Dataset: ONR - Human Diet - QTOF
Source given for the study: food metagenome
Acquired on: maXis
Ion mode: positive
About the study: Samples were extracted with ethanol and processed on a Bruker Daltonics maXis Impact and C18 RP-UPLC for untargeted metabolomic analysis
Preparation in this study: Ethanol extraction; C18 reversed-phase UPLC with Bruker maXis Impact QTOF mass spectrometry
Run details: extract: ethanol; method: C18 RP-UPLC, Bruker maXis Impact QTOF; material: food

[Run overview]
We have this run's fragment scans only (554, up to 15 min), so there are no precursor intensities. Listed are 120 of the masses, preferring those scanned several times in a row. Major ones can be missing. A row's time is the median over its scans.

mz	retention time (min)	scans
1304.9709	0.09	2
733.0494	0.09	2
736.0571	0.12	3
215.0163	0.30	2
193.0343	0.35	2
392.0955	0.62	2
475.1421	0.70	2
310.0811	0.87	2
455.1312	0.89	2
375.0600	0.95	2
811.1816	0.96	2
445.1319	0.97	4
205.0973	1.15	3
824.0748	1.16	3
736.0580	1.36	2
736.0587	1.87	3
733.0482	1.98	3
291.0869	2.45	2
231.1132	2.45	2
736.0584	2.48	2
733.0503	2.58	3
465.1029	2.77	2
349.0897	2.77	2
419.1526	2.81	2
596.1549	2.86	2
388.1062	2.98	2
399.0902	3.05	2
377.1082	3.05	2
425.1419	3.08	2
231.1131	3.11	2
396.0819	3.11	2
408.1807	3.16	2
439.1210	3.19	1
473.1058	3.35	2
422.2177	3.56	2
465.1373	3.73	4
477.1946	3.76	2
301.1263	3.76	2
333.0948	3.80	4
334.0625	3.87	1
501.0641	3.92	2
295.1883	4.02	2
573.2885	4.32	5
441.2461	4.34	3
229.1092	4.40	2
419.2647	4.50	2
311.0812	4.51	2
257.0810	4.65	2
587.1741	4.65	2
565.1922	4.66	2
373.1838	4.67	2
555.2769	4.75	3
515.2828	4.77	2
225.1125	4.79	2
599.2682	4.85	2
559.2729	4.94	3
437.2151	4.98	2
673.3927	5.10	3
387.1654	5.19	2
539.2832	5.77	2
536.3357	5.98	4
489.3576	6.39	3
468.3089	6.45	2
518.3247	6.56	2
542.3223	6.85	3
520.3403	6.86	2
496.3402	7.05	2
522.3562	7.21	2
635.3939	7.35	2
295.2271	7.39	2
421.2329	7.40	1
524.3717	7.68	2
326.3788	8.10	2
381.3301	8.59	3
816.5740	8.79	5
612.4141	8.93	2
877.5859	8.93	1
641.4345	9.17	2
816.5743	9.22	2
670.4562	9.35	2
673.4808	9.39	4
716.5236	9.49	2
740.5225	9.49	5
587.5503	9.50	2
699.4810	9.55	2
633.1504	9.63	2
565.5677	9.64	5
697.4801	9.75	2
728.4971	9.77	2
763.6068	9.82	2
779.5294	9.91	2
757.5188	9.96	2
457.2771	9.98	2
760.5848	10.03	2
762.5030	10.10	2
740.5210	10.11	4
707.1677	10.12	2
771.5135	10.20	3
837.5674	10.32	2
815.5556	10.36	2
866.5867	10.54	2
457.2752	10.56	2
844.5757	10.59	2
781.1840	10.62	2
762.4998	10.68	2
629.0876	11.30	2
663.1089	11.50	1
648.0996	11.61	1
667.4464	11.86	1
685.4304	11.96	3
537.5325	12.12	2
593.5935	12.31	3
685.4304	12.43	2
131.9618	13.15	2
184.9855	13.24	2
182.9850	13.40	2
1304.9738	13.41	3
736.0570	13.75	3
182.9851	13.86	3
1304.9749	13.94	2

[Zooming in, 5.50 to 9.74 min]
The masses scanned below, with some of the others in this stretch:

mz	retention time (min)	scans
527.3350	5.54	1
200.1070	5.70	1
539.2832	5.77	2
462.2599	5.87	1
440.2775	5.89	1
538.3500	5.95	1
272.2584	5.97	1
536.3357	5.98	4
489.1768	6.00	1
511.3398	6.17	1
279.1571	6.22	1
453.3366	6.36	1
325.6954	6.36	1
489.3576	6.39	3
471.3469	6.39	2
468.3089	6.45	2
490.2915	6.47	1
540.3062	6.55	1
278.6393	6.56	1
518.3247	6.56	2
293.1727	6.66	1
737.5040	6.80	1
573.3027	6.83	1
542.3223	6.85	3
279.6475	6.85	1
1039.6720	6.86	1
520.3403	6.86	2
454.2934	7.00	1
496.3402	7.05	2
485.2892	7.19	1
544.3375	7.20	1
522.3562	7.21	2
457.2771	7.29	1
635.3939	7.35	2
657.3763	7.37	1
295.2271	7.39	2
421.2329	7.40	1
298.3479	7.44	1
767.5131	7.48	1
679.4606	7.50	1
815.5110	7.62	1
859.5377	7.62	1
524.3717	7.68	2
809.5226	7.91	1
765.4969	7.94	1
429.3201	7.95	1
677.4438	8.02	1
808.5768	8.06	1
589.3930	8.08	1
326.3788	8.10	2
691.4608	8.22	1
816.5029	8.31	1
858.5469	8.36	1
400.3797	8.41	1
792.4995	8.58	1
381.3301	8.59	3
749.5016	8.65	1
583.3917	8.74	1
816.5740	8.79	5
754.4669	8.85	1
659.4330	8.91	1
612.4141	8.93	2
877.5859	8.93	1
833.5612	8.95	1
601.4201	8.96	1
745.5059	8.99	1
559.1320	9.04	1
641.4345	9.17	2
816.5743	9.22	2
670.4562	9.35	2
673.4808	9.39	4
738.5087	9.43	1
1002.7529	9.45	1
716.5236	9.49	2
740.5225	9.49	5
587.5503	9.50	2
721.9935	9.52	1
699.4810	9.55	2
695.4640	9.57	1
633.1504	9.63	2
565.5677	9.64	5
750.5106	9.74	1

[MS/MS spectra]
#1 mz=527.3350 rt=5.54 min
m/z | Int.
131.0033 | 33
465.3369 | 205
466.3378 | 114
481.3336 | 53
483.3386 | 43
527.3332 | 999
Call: Ion formula C30H48NaO6+; adduct and structure open.

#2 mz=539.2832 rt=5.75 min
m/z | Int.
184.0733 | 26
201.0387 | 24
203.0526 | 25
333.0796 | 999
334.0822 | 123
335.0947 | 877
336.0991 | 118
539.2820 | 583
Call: Ion C26H44NaO10+, likely [M+Na]+ of C26H44O10; structure open. (p = 0.99). Likely class: Prenol lipids.
Ranked candidates for C26H44O10 [M+Na]+: CC1CCC(C(C)(C)OC2OC(COC3OCC(O)C(O)C3O)C(O)C(O)C2O)CC2=C1CCC2C 18%; C=CC(C)(CCC=C(C)CCC=C(C)C)OC1OC(COC2OCC(O)C(O)C2O)C(O)C(O)C1O (in silico) 17%; other 65%
Peaks: 333.0796 C11H18NaO10+; 335.0947 C11H20NaO10+; 539.2820 C26H44NaO10+ precursor

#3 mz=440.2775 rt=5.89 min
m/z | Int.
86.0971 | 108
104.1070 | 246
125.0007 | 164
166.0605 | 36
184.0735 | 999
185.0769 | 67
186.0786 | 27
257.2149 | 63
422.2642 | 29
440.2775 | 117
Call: lysophosphatidylcholine; LPC 12:0; C20H42NO7P; [M+H]+. The spectrum gives chain length, not branching or attachment site.
Peaks: 86.0971 C5H12N+; 104.1070 C5H14NO+; 125.0007 C2H6O4P+; 184.0735 C5H15NO4P+; 440.2775 C20H43NO7P+ precursor

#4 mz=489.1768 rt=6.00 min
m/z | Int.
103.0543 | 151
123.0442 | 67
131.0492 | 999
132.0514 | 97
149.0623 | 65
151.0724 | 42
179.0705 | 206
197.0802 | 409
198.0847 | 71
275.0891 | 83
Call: Ion formula probably C25H29O10+. (p = 0.56).
Peaks: 103.0543 C8H7+; 123.0442 C7H7O2+; 131.0492 C9H7O+; 179.0705 C10H11O3+; 197.0802 C10H13O4+

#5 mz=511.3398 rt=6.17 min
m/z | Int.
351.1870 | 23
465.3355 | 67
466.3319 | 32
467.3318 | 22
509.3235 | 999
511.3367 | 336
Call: Ion formula C30H48NaO5+; adduct and structure open.

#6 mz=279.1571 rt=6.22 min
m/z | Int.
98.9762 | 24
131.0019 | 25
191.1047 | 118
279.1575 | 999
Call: Ion formula probably C14H24NaO4+. (p = 0.90).
Peaks: 191.1047 C10H16NaO2+ (C4H8O2 lost); 279.1575 C14H24NaO4+ precursor

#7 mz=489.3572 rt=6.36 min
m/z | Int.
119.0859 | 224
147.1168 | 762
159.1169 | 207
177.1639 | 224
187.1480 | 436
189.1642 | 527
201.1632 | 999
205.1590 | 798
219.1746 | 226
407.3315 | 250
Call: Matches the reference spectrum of euscaphic acid. Formula C30H48O5, ion [M+H]+, structure CC1CCC2(C(=O)O)CCC3(C)C(=CCC4C5(C)CC(O)C(O)C(C)(C)C5CCC43C)C2C1(C)O. Regioisomers cannot be ruled out by MS2. Belongs to Lipids and lipid-like molecules / Prenol lipids.
Peaks: 119.0859 C9H11+; 147.1168 C11H15+; 159.1169 C12H15+; 177.1639 C13H21+; 187.1480 C14H19+; 189.1642 C14H21+; 201.1632 C15H21+; 205.1590 C14H21O+; 219.1746 C15H23O+; 407.3315 C29H43O+

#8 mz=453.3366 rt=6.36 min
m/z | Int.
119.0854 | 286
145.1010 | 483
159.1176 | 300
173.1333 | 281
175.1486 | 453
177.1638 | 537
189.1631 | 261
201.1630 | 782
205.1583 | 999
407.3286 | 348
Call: Comes out with scan 7, and together they fit one molecule, C30H48O5, as [M+H]+ there and [M+H-2H2O]+ here. Without that clue: [M+H-H2O]+ of C30H46O4; a weak lead is C=C(C)C1CCC2(C(=O)O)CCC3(C)C(CCC4C5(C)CCC(=O)C(C)(C)C5C(O)CC43C)C12 or something close to it. (p = 0.54). Likely class: Prenol lipids.
Ranked candidates: C=C(C)C1CCC2(C(=O)O)CCC3(C)C(CCC4C5(C)CCC(=O)C(C)(C)C5C(O)CC43C)C12 as [M+H-H2O]+ 33%; CC(C)C1C2CC3(CCC4(C)C(=CCC5C6(C)CCC(=O)C(C)(C)C6CCC54C)C13)C(=O)O2 as [M+H]+ 4%; other 63%
Peaks: 119.0854 C9H11+; 145.1010 C11H13+; 159.1176 C12H15+; 173.1333 C13H17+; 175.1486 C13H19+; 177.1638 C13H21+; 205.1583 C14H21O+

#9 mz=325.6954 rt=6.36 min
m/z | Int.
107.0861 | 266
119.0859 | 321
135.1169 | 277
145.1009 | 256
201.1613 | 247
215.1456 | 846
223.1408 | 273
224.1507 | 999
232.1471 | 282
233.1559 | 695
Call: Small ions: 119.0859 C9H11+, 107.0861 C8H11+.

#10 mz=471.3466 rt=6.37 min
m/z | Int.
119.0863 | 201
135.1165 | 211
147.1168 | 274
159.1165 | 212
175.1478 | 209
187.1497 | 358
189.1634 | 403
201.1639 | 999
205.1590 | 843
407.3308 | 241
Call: Comes out with scan 7, and the two masses fit one molecule, C30H48O5, as [M+H]+ there and [M+H-H2O]+ here. That would make the ion C30H47O4+.
Peaks: 119.0863 C9H11+; 135.1165 C10H15+; 147.1168 C11H15+; 159.1165 C12H15+; 175.1478 C13H19+; 189.1634 C14H21+; 201.1639 C15H21+; 205.1590 C14H21O+; 407.3308 C29H43O+ (CH2O2 + H2O lost)

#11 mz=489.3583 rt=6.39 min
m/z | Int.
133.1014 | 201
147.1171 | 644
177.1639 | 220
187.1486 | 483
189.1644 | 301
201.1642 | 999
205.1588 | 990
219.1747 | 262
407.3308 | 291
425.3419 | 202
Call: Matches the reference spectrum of euscaphic acid. Formula C30H48O5, ion [M+H]+, structure CC1CCC2(C(=O)O)CCC3(C)C(=CCC4C5(C)CC(O)C(O)C(C)(C)C5CCC43C)C2C1(C)O. Could also be arjunic acid (CC1(C)CCC2(C(=O)O)CCC3(C)C(=CCC4C5(C)CC(O)C(O)C(C)(C)C5CCC43C)C2C1O). Class: Prenol lipids.
Peaks: 133.1014 C10H13+; 147.1171 C11H15+; 177.1639 C13H21+; 187.1486 C14H19+; 189.1644 C14H21+; 201.1642 C15H21+; 205.1588 C14H21O+; 219.1747 C15H23O+; 407.3308 C29H43O+; 425.3419 C29H45O2+ (CH2O2 + H2O lost)

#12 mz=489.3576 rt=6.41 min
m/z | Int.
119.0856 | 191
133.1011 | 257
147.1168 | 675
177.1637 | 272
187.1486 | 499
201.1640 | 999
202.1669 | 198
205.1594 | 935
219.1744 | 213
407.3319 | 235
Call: Putatively euscaphic acid (C30H48O5, [M+H]+): CC1CCC2(C(=O)O)CCC3(C)C(=CCC4C5(C)CC(O)C(O)C(C)(C)C5CCC43C)C2C1(C)O The isomer arjunic acid (CC1(C)CCC2(C(=O)O)CCC3(C)C(=CCC4C5(C)CC(O)C(O)C(C)(C)C5CCC43C)C2C1O) fits about as well. (Lipids and lipid-like molecules > Prenol lipids).
Peaks: 119.0856 C9H11+; 133.1011 C10H13+; 147.1168 C11H15+; 177.1637 C13H21+; 187.1486 C14H19+; 201.1640 C15H21+; 205.1594 C14H21O+; 219.1744 C15H23O+; 407.3319 C29H43O+

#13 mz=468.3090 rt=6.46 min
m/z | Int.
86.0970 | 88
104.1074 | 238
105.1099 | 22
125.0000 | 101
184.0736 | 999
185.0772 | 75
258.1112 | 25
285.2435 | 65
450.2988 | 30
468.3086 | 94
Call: LPC 14:0, C22H46NO7P, [M+H]+; lysophosphatidylcholine by its class-specific fragments.
Peaks: 86.0970 C5H12N+; 104.1074 C5H14NO+; 125.0000 C2H6O4P+; 184.0736 C5H15NO4P+; 285.2435 C17H33O3+; 468.3086 C22H47NO7P+ precursor

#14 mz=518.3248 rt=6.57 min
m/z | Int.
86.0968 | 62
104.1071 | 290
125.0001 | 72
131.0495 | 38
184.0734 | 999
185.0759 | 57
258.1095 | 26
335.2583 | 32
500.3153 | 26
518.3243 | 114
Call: lysophosphatidylcholine; LPC 18:3; C26H48NO7P; [M+H]+.
Peaks: 86.0968 C5H12N+; 104.1071 C5H14NO+; 125.0001 C2H6O4P+; 184.0734 C5H15NO4P+; 518.3243 C26H49NO7P+ precursor

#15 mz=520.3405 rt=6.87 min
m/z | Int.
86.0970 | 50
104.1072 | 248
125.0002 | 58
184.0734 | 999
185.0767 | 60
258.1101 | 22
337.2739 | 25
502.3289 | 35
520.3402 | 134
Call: [M+H]+ of LPC 18:2, C26H50NO7P (rule-based lipid annotation). Double-bond position and branching are not determined.
Peaks: 86.0970 C5H12N+; 104.1072 C5H14NO+; 125.0002 C2H6O4P+; 184.0734 C5H15NO4P+; 520.3402 C26H51NO7P+ precursor

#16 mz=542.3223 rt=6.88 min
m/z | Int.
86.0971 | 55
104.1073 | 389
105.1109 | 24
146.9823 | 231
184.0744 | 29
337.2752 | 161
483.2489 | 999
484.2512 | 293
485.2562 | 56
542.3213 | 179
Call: Elutes with scan 15, and together they fit one molecule, C26H50NO7P, as [M+H]+ there and [M+Na]+ here. The ion is then C26H50NNaO7P+.
Peaks: 86.0971 C5H12N+; 104.1073 C5H14NO+; 146.9823 C2H5NaO4P+; 337.2752 C21H37O3+; 483.2489 C23H41NaO7P+ (C3H9N lost); 542.3213 C26H50NNaO7P+ precursor

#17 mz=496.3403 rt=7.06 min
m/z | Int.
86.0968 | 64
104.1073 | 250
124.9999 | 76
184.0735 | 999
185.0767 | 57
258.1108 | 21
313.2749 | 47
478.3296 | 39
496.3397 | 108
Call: LPC 16:0, C24H50NO7P, [M+H]+; lysophosphatidylcholine by its class-specific fragments. Branching and the place of the chain on the backbone are not determined.
Peaks: 86.0968 C5H12N+; 104.1073 C5H14NO+; 124.9999 C2H6O4P+; 184.0735 C5H15NO4P+; 313.2749 C19H37O3+; 496.3397 C24H51NO7P+ precursor

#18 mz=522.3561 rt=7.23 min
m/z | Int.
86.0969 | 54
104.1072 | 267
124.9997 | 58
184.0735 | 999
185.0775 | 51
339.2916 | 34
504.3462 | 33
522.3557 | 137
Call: LPC 18:1, C26H52NO7P, [M+H]+; lysophosphatidylcholine by its class-specific fragments.
Peaks: 86.0969 C5H12N+; 104.1072 C5H14NO+; 124.9997 C2H6O4P+; 184.0735 C5H15NO4P+; 522.3557 C26H53NO7P+ precursor

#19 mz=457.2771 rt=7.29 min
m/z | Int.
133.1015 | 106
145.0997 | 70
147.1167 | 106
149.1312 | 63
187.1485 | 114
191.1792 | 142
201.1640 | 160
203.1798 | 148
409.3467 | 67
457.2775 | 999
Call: Ion formula probably C28H41O3S+. (p = 0.50).
Peaks: 133.1015 C10H13+; 147.1167 C11H15+; 187.1485 C14H19+; 191.1792 C14H23+; 201.1640 C15H21+; 203.1798 C15H23+; 457.2775 C28H41O3S+ precursor

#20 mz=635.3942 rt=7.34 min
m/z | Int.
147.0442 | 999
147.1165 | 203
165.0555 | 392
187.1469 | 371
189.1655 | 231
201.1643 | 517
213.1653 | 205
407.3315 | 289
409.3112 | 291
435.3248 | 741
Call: Ion C39H55O7+, likely [M+H]+ of C39H54O7; structure open. (p = 0.96).
Peaks: 147.0442 C9H7O2+; 147.1165 C11H15+; 165.0555 C9H9O3+; 201.1643 C15H21+; 407.3315 C29H43O+; 409.3112 C28H41O2+; 435.3248 C30H43O2+

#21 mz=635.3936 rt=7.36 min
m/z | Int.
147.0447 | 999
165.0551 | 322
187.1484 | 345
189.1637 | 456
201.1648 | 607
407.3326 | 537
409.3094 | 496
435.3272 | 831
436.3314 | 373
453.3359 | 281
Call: Ion C39H55O7+, likely [M+H]+ of C39H54O7; structure open. (p = 0.96).
Peaks: 147.0447 C9H7O2+; 165.0551 C9H9O3+; 187.1484 C14H19+; 189.1637 C14H21+; 201.1648 C15H21+; 407.3326 C29H43O+; 409.3094 C28H41O2+; 435.3272 C30H43O2+; 453.3359 C30H45O3+

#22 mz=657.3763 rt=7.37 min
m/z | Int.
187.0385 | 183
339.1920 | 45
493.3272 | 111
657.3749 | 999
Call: Elutes with scan 20, and the two masses fit one molecule, C39H54O7, as [M+H]+ there and [M+Na]+ here. The ion is then C39H54NaO7+.
Peaks: 187.0385 C11H7O3+; 657.3749 C39H54NaO7+ precursor

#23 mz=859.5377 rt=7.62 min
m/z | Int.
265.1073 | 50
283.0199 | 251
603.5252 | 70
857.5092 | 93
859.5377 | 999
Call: Ion formula probably C45H80O13P+. This scan alone may not settle the call.

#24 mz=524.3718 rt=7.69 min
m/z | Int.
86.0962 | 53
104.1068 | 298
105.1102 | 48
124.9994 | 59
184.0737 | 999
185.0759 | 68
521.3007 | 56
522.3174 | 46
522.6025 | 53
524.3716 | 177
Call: Fragments are those of a lysophosphatidylcholine. Mass fits LPC 18:0, C26H54NO7P, as [M+H]+. The spectrum gives chain length, not branching or attachment site.
Peaks: 86.0962 C5H12N+; 104.1068 C5H14NO+; 124.9994 C2H6O4P+; 184.0737 C5H15NO4P+; 524.3716 C26H55NO7P+ precursor

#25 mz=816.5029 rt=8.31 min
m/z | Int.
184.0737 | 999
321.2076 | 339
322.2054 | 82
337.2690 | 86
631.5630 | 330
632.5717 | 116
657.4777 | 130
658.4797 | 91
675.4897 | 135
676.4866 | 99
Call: Ion formula probably C42H75NO12P+. (p = 0.56).
Peaks: 184.0737 C5H15NO4P+; 321.2076 C19H29O4+; 658.4797 C36H69NO7P+

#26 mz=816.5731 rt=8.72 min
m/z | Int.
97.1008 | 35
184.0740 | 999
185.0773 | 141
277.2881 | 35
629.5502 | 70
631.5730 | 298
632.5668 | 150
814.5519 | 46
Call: Ion C44H83NO10P+, likely [M+H]+ of C44H82NO10P; structure open. (p = 0.94). Likely class: Glycerophospholipids.
Peaks: 184.0740 C5H15NO4P+; 629.5502 C41H73O4+

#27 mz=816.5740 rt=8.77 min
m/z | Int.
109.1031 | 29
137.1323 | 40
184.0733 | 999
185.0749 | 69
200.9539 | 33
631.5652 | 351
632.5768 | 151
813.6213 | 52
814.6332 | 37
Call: phosphatidylserine; PS 38:2; C44H82NO10P; [M+H]+.
Peaks: 631.5652 C41H75O4+; 632.5768 C37H79NO4P+

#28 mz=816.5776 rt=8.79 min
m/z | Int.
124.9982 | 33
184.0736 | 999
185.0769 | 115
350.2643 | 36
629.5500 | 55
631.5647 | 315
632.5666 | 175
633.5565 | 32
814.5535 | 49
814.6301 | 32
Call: [M+H]+ of PS 38:2, C44H82NO10P (rule-based lipid annotation). Sum composition; the individual chains are not resolved.
Peaks: 629.5500 C41H73O4+; 631.5647 C41H75O4+

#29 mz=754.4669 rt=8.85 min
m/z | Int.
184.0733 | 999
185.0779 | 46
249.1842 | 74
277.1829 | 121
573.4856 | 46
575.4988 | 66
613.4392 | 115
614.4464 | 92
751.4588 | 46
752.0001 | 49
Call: Probably PS 34:5, C40H68NO10P, as [M+H]+. (p = 0.73).
Peaks: 184.0733 C5H15NO4P+; 277.1829 C20H23N+•; 613.4392 C38H62O4P+

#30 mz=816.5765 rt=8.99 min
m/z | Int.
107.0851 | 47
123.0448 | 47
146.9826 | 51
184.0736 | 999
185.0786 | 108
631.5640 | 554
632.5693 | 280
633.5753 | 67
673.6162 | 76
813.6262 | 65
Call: Ion C44H83NO10P+, likely [M+H]+ of C44H82NO10P; structure open. (p = 0.96). Likely class: Glycerophospholipids.
Peaks: 107.0851 C8H11+; 123.0448 C7H7O2+; 184.0736 C5H15NO4P+

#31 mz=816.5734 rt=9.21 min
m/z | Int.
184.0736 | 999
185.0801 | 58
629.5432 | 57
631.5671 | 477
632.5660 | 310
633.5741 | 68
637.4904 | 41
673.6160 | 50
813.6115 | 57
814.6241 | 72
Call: phosphatidylserine; PS 38:2; C44H82NO10P; [M+H]+.
Peaks: 631.5671 C41H75O4+

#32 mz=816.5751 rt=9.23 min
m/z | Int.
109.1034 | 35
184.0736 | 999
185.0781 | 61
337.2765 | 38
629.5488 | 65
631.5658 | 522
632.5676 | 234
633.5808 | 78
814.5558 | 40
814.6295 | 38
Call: Fragments are those of a phosphatidylserine. Mass fits PS 38:2, C44H82NO10P, as [M+H]+. Sum composition; the individual chains are not resolved.
Peaks: 631.5658 C41H75O4+; 633.5808 C41H77O4+

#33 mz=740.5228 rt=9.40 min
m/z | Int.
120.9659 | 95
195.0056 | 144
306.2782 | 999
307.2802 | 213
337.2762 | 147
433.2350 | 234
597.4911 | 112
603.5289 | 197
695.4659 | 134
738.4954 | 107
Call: Ion formula probably C41H75NO8P+.

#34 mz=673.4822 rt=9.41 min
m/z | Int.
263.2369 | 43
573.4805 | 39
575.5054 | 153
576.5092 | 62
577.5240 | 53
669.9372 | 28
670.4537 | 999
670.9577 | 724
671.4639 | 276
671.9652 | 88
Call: Ion formula probably C37H70O8P+. This scan alone may not settle the call.

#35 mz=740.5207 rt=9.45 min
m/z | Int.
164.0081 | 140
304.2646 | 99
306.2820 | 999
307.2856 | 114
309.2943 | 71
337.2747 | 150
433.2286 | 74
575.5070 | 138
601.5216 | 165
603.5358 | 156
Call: Ion formula C41H75NO8P+; adduct and structure open.

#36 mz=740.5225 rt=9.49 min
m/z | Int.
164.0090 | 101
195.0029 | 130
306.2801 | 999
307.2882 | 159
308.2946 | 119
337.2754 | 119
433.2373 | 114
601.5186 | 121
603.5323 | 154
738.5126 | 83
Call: [M+H]+ of C41H74NO8P; probably LNAPE 18:2/N-18:2, CCCCCC=CCC=CCCCCCCCC(=O)NCCOP(=O)(O)OCC(O)COC(=O)CCCCCCCC=CCC=CCCCCC or a near isomer. (p = 0.73). Likely class: Glycerophospholipids.
Peaks: 306.2801 C20H36NO+; 308.2946 C20H38NO+; 337.2754 C21H37O3+; 601.5186 C39H69O4+

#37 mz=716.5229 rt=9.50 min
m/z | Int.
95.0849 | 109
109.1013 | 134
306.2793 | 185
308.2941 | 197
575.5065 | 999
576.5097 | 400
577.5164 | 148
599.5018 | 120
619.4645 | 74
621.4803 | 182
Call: phosphatidylethanolamine; PE 34:2; C39H74NO8P; [M+H]+. Only the total of carbons and double bonds is known.
Peaks: 95.0849 C7H11+; 109.1013 C8H13+; 306.2793 C20H36NO+

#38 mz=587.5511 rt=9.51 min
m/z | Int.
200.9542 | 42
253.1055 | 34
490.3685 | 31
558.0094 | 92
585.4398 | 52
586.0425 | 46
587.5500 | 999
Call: Ion formula probably C36H72N2NaO2+. Another ion of the same compound would help confirm this.

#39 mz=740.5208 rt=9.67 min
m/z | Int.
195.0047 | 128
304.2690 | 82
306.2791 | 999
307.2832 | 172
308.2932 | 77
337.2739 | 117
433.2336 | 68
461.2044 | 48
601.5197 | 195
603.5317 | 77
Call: [M+H]+ of C41H74NO8P; probably LNAPE 18:2/N-18:2, CCCCCC=CCC=CCCCCCCCC(=O)NCCOP(=O)(O)OCC(O)COC(=O)CCCCCCCC=CCC=CCCCCC or a near isomer. (p = 0.75). Likely class: Glycerophospholipids.
Peaks: 195.0047 C5H8O6P+; 306.2791 C20H36NO+; 337.2739 C21H37O3+; 601.5197 C39H69O4+

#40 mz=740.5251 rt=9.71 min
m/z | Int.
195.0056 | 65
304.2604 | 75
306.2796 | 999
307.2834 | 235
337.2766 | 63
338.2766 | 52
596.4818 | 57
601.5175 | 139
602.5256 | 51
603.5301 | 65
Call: [M+H]+ of C41H74NO8P; probably LNAPE 18:2/N-18:2, CCCCCC=CCC=CCCCCCCCC(=O)NCCOP(=O)(O)OCC(O)COC(=O)CCCCCCCC=CCC=CCCCCC or a near isomer. (p = 0.74). Likely class: Glycerophospholipids.
Peaks: 195.0056 C5H8O6P+; 306.2796 C20H36NO+; 596.4818 C35H67NO4P+

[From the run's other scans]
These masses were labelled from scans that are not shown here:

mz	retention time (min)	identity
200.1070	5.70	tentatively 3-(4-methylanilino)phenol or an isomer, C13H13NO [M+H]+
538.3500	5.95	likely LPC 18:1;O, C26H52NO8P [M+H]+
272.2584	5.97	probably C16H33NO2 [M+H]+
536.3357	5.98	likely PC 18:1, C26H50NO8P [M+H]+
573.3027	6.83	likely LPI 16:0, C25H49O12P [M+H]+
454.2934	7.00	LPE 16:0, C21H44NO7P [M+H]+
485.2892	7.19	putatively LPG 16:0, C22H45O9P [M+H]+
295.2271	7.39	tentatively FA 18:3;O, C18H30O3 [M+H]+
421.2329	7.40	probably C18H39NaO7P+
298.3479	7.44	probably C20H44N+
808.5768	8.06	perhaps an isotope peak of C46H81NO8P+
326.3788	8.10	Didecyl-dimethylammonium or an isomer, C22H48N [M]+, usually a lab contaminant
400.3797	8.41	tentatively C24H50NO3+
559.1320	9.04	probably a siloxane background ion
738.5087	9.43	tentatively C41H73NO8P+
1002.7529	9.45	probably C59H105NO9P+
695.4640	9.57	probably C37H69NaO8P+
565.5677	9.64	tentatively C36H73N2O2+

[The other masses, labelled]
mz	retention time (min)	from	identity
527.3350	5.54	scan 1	probably C30H48NaO6+
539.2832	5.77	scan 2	probably C26H44O10 [M+Na]+
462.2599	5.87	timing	probably [M+Na]+ of the molecule that gives 440.2775 (LPC 12:0)
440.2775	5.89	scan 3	LPC 12:0, C20H42NO7P [M+H]+
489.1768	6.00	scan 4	tentatively C25H29O10+
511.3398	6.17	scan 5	probably C30H48NaO5+
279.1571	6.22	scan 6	tentatively C14H24NaO4+
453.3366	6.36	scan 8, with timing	tentatively C=C(C)C1CCC2(C(=O)O)CCC3(C)C(CCC4C5(C)CCC(=O)C(C)(C)C5C(O)CC43C)C12 or an isomer, C30H46O4 [M+H-H2O]+, though it may just be [M+H-2H2O]+ of the molecule that gives 489.3576 (putatively euscaphic acid)
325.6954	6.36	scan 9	unknown
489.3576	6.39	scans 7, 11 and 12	putatively euscaphic acid, C30H48O5 [M+H]+
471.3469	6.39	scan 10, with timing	probably [M+H-H2O]+ of the molecule that gives 489.3576 (putatively euscaphic acid)
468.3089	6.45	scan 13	LPC 14:0, C22H46NO7P [M+H]+
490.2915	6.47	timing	probably [M+Na]+ of the molecule that gives 468.3089 (LPC 14:0)
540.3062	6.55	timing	probably [M+Na]+ of the molecule that gives 518.3247 (LPC 18:3)
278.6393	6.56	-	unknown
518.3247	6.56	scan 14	LPC 18:3, C26H48NO7P [M+H]+
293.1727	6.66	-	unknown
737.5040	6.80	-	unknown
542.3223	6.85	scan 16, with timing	probably [M+Na]+ of the molecule that gives 520.3403 (LPC 18:2)
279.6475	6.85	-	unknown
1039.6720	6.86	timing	probably [2M+H]+ of the molecule that gives 520.3403 (LPC 18:2)
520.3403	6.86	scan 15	LPC 18:2, C26H50NO7P [M+H]+
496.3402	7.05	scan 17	LPC 16:0, C24H50NO7P [M+H]+
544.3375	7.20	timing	probably [M+Na]+ of the molecule that gives 522.3562 (LPC 18:1)
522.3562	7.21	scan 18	LPC 18:1, C26H52NO7P [M+H]+
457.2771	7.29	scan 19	tentatively C28H41O3S+
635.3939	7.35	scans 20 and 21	probably C39H54O7 [M+H]+
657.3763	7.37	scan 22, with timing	probably [M+Na]+ of the molecule that gives 635.3939 (C39H54O7)
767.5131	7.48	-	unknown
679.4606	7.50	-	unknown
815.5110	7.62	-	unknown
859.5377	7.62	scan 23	tentatively C45H80O13P+
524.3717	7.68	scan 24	LPC 18:0, C26H54NO7P [M+H]+
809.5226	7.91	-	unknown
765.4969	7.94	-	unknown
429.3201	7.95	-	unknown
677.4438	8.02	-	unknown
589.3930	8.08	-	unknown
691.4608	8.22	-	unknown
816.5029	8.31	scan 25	tentatively C42H75NO12P+
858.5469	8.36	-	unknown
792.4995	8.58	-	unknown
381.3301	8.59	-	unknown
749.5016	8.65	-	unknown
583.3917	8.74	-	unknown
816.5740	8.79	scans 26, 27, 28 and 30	PS 38:2, C44H82NO10P [M+H]+
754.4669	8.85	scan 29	likely PS 34:5, C40H68NO10P [M+H]+
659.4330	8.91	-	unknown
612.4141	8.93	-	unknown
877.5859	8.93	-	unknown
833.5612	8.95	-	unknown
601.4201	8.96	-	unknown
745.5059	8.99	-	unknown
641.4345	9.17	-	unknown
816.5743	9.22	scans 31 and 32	PS 38:2, C44H82NO10P [M+H]+
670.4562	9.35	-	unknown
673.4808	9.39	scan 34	tentatively C37H70O8P+
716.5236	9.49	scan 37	PE 34:2, C39H74NO8P [M+H]+
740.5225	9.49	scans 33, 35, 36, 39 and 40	likely LNAPE 18:2/N-18:2 or an isomer, C41H74NO8P [M+H]+
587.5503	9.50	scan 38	tentatively C36H72N2NaO2+
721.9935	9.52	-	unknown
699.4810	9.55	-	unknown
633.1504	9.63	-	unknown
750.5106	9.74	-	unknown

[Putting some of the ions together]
- At 5.89 min, 2 masses probably come from one molecule, LPC 12:0 (C20H42NO7P): 440.2775 [M+H]+ and 462.2599 [M+Na]+.
- At 6.39 min, 2 masses probably come from one molecule, putatively euscaphic acid (C30H48O5): 489.3576 [M+H]+ and 471.3469 [M+H-H2O]+.
- At 6.45 min, 2 masses probably come from one molecule, LPC 14:0 (C22H46NO7P): 468.3089 [M+H]+ and 490.2915 [M+Na]+.
- At 6.56 min, 2 masses probably come from one molecule, LPC 18:3 (C26H48NO7P): 518.3247 [M+H]+ and 540.3062 [M+Na]+.
- At 6.86 min, 3 masses probably come from one molecule, LPC 18:2 (C26H50NO7P): 520.3403 [M+H]+, 542.3223 [M+Na]+ and 1039.6720 [2M+H]+.
- At 7.21 min, 2 masses probably come from one molecule, LPC 18:1 (C26H52NO7P): 522.3562 [M+H]+ and 544.3375 [M+Na]+.
- At 7.35 min, 2 masses probably come from one molecule, C39H54O7: 635.3939 [M+H]+ and 657.3763 [M+Na]+.